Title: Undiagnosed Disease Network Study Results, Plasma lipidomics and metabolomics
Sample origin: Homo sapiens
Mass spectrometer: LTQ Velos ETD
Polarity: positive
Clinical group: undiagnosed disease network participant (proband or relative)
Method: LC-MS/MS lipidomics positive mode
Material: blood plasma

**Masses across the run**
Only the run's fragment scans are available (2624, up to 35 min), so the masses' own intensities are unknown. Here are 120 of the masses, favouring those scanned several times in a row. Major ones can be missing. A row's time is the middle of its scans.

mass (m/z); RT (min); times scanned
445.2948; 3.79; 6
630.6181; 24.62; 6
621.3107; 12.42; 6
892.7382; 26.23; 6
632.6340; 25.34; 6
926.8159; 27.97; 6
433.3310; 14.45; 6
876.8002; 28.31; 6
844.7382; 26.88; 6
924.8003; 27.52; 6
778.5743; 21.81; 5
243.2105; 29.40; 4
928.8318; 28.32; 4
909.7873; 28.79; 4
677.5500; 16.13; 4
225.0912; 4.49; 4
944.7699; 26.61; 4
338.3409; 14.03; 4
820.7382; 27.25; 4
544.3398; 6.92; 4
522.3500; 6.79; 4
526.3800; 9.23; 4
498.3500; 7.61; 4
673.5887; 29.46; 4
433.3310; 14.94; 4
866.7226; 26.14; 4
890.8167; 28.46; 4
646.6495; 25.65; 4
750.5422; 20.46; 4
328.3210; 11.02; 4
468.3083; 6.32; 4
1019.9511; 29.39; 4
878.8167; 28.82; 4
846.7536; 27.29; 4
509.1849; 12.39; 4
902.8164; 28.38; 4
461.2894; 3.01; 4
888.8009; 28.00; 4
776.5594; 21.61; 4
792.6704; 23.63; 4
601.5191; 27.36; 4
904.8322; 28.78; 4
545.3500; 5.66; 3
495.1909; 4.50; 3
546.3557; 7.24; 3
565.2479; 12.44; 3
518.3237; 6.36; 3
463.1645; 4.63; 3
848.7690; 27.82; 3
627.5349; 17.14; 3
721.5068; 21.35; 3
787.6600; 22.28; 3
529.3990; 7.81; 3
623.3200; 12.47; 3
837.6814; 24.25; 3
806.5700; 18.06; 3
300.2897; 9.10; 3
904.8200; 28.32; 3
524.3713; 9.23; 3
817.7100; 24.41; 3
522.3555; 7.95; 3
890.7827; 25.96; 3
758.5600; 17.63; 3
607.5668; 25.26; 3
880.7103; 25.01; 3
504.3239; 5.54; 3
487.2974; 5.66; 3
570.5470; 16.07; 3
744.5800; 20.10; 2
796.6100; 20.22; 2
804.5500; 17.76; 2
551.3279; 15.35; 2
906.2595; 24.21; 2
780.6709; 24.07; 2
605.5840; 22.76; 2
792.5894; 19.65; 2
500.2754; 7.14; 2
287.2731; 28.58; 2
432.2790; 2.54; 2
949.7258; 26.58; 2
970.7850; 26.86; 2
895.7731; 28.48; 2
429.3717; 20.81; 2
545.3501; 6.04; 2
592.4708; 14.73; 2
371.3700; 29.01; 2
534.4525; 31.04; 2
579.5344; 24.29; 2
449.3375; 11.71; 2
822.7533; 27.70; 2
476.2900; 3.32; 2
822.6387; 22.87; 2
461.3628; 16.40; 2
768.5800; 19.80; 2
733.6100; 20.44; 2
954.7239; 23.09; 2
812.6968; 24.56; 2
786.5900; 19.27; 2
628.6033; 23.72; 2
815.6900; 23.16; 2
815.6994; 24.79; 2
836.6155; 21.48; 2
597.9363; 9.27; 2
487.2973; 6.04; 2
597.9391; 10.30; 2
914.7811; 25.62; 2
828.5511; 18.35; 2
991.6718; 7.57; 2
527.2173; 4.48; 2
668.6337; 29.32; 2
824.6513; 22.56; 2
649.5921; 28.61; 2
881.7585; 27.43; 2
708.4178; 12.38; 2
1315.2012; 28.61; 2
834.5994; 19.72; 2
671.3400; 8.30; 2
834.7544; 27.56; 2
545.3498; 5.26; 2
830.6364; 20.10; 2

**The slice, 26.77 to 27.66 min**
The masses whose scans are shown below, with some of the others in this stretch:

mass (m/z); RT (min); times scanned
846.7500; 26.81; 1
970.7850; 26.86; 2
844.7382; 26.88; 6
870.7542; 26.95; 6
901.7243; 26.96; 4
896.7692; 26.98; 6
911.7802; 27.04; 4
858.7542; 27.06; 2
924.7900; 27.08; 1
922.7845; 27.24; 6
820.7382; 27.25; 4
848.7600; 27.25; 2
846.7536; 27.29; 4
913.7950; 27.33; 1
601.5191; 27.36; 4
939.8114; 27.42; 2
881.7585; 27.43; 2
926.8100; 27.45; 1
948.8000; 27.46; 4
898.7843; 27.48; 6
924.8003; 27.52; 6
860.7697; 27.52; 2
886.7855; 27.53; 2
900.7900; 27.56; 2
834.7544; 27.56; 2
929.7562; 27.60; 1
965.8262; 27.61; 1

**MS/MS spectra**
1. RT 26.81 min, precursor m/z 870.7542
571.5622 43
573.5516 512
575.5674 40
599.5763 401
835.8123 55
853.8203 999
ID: Ion formula C55H100NO6+; adduct and structure open. This scan alone may not settle the call. Much of the strong signal is not assigned to this ion.

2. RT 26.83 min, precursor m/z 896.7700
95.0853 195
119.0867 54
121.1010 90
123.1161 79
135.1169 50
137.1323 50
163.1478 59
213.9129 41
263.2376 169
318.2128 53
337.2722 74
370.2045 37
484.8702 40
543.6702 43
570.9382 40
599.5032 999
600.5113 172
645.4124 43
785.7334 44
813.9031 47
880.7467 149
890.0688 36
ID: Lipid: TG 54:6 (C57H98O6, [M+NH4]+). Sum composition; the individual chains are not resolved.
Peak formulas, by exact mass: 600.5113 C39H68O4+•; 599.5032 C39H67O4+; 263.2376 C18H31O+; 163.1478 C12H19+; 137.1323 C10H17+; 135.1169 C10H15+; 123.1161 C9H15+; 121.1010 C9H13+; 95.0853 C7H11+

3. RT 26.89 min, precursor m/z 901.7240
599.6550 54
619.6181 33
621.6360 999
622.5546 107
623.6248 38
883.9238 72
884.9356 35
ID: Elutes with scan 2, and together they fit one molecule, C57H98O6, as [M+NH4]+ there and [M+Na]+ here. The ion is then C57H98NaO6+.
Peak formulas, by exact mass: 621.6360 C45H81+

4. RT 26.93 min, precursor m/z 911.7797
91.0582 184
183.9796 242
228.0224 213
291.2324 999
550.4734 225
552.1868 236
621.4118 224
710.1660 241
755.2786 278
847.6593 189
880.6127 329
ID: Ion formula probably C57H103N2O6+. Another ion of the same compound would help confirm this.

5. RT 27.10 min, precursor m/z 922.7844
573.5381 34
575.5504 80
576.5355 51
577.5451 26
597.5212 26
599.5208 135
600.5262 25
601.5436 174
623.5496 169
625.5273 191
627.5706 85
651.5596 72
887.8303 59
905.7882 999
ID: Ion formula C59H104NO6+; adduct and structure open.

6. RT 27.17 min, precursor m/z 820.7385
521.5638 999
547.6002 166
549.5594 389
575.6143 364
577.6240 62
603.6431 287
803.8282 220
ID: Likely formula C51H94O6 ([M+NH4]+, ion C51H98NO6+). Class: Glycerolipids. This scan alone may not settle the call.
Peak formulas, by exact mass: 603.6431 C42H83O+; 575.6143 C40H79O+; 549.5594 C37H73O2+; 521.5638 C36H73O+

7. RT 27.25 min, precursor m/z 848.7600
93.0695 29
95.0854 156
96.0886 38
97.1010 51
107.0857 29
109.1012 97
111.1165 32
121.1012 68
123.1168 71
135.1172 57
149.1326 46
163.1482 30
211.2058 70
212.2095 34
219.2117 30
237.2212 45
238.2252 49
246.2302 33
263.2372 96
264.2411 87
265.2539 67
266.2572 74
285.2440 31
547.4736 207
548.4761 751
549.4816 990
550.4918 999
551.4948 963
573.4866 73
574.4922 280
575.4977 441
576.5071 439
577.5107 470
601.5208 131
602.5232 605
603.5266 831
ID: Ion formula probably C53H100NO6+. What was isolated is the M+2 isotope of that ion.

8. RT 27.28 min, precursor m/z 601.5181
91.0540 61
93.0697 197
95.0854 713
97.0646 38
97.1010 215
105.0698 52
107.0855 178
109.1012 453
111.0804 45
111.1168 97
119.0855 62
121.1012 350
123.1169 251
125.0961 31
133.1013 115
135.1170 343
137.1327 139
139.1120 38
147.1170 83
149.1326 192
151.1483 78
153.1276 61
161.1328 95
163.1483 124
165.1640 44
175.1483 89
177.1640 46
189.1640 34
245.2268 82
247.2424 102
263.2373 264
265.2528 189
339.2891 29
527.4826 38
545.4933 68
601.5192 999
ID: Ion formula probably C39H69O4+.
Peak formulas, by exact mass: 601.5192 C39H69O4+ precursor; 545.4933 C36H65O3+ loss of C3H4O; 527.4826 C36H63O2+ loss of C3H6O2; 339.2891 C21H39O3+; 265.2528 C18H33O+; 263.2373 C18H31O+; 247.2424 C18H31+; 245.2268 C18H29+; 189.1640 C14H21+; 177.1640 C13H21+; 175.1483 C13H19+; 165.1640 C12H21+; 163.1483 C12H19+; 161.1328 C12H17+; 153.1276 C10H17O+; 151.1483 C11H19+; 149.1326 C11H17+; 147.1170 C11H15+; 139.1120 C9H15O+; 137.1327 C10H17+; 135.1170 C10H15+; 133.1013 C10H13+; 125.0961 C8H13O+; 123.1169 C9H15+; 121.1012 C9H13+; 119.0855 C9H11+; 111.1168 C8H15+; 111.0804 C7H11O+; 109.1012 C8H13+; 107.0855 C8H11+; 105.0698 C8H9+; 97.1010 C7H13+; 97.0646 C6H9O+; 95.0854 C7H11+; 93.0697 C7H9+; 91.0540 C7H7+

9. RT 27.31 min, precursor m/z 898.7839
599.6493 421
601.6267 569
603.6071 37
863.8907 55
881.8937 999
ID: Ion formula C57H104NO6+; adduct and structure open. This scan alone may not settle the call. Much of the strong signal is not assigned to this ion.

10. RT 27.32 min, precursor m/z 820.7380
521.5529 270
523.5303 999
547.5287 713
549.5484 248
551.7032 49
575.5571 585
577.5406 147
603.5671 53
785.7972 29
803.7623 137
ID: Ion formula C51H98NO6+; adduct and structure open. This scan alone may not settle the call.

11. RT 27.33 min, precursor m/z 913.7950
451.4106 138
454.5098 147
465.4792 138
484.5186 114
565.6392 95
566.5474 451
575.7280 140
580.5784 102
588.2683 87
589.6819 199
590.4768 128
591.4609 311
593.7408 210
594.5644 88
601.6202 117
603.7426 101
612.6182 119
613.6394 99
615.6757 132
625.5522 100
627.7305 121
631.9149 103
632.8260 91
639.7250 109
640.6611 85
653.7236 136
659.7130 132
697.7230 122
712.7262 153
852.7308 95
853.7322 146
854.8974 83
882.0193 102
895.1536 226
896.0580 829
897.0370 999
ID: Ion formula probably C57H105N2O6+. Another ion of the same compound would help confirm this.

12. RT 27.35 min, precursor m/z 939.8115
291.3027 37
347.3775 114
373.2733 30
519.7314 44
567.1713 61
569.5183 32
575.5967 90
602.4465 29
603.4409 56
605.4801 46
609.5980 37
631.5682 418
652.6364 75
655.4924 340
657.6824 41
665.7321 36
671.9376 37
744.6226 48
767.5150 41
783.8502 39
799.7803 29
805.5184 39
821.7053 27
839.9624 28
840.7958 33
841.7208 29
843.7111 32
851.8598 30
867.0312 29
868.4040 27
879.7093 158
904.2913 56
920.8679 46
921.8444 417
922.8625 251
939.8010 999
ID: Ion formula probably C59H107N2O6+. Another ion of the same compound would help confirm this.

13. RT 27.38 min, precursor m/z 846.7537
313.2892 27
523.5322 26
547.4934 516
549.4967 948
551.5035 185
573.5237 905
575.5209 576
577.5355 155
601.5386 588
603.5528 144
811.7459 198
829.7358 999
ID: Ion formula probably C53H100NO6+.

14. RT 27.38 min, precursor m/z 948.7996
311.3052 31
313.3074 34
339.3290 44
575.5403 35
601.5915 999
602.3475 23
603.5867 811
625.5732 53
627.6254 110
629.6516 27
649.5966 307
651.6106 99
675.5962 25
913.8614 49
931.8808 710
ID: Likely formula C61H102O6 ([M+NH4]+, ion C61H106NO6+).
Peak formulas, by exact mass: 625.5732 C46H73+; 603.5867 C44H75+; 601.5915 C41H77O2+

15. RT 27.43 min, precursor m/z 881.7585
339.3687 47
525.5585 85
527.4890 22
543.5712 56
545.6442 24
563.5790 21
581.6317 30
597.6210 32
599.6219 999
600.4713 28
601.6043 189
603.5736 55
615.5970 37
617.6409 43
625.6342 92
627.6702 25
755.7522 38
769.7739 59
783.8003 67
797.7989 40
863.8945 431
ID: Ion formula probably C57H101O6+.

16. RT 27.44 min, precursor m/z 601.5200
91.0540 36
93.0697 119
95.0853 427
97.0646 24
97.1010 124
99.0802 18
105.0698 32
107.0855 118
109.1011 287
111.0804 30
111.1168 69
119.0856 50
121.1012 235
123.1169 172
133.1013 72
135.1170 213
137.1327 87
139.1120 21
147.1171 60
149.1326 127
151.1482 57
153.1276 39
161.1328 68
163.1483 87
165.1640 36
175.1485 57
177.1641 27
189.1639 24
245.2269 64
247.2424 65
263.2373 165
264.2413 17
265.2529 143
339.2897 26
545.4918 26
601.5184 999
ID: Likely formula C39H70O5 ([M+H-H2O]+, ion C39H69O4+).
Peak formulas, by exact mass: 601.5184 C39H69O4+ precursor; 545.4918 C36H65O3+ loss of C3H4O; 339.2897 C21H39O3+; 265.2529 C18H33O+; 263.2373 C18H31O+; 247.2424 C18H31+; 245.2269 C18H29+; 189.1639 C14H21+; 177.1641 C13H21+; 175.1485 C13H19+; 165.1640 C12H21+; 163.1483 C12H19+; 161.1328 C12H17+; 153.1276 C10H17O+; 151.1482 C11H19+; 149.1326 C11H17+; 147.1171 C11H15+; 139.1120 C9H15O+; 137.1327 C10H17+; 135.1170 C10H15+; 133.1013 C10H13+; 123.1169 C9H15+; 121.1012 C9H13+; 119.0856 C9H11+; 111.1168 C8H15+; 111.0804 C7H11O+; 109.1011 C8H13+; 107.0855 C8H11+; 105.0698 C8H9+; 99.0802 C6H11O+; 97.1010 C7H13+; 97.0646 C6H9O+; 95.0853 C7H11+; 93.0697 C7H9+; 91.0540 C7H7+

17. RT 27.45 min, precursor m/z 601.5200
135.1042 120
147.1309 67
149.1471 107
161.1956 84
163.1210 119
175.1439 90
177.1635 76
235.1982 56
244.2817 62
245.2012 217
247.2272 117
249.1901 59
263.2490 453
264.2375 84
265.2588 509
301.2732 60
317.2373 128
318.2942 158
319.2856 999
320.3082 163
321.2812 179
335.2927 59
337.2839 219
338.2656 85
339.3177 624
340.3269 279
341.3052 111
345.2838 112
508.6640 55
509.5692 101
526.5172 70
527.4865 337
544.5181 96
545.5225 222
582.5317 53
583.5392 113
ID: Ion formula probably C39H69O4+. This scan alone may not settle the call.

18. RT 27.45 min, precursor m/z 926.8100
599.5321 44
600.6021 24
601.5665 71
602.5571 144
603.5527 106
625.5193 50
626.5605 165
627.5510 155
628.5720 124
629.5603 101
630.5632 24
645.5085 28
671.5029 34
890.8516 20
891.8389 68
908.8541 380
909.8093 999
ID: Ion formula probably C59H106NO6+. What was isolated is the M+2 isotope of that ion.

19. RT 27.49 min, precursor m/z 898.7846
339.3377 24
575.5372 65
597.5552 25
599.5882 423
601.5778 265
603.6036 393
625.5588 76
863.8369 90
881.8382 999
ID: Ion formula probably C57H104NO6+.

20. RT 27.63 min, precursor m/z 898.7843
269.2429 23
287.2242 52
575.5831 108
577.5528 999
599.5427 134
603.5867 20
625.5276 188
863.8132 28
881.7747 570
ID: Ion formula probably C57H104NO6+.

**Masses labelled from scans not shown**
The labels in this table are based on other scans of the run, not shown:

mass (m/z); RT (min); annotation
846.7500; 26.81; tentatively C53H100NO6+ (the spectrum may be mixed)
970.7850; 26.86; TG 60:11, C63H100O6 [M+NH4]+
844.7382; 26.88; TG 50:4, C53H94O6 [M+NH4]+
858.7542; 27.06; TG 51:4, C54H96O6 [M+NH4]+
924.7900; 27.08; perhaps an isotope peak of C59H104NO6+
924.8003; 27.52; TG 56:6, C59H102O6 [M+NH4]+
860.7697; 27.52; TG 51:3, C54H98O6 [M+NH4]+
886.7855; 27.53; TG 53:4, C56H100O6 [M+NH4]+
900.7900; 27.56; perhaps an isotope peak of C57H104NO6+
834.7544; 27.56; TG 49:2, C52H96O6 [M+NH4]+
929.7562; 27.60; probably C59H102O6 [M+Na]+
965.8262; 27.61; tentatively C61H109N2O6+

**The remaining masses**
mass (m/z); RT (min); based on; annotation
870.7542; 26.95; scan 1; probably C55H100NO6+ (the spectrum may be mixed)
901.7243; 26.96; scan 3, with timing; probably [M+Na]+ of the molecule that gives 896.7692 (TG 54:6)
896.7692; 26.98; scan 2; TG 54:6, C57H98O6 [M+NH4]+
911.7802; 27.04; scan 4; tentatively C57H103N2O6+
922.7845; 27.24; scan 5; probably C59H104NO6+
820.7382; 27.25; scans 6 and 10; probably C51H94O6 [M+NH4]+
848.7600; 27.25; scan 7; perhaps an isotope peak of C53H100NO6+
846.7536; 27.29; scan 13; tentatively C53H100NO6+
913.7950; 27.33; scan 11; tentatively C57H105N2O6+
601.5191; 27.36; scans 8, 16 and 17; probably C39H70O5 [M+H-H2O]+
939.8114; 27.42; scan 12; tentatively C59H107N2O6+
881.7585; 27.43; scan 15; tentatively C57H101O6+
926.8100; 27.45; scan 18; perhaps an isotope peak of C59H106NO6+
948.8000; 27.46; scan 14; probably C61H102O6 [M+NH4]+
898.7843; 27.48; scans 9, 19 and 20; probably C57H104NO6+ (the spectrum may be mixed)

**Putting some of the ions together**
- At 26.98 min, 2 masses probably come from one molecule, TG 54:6 (C57H98O6): 896.7692 [M+NH4]+ and 901.7243 [M+Na]+.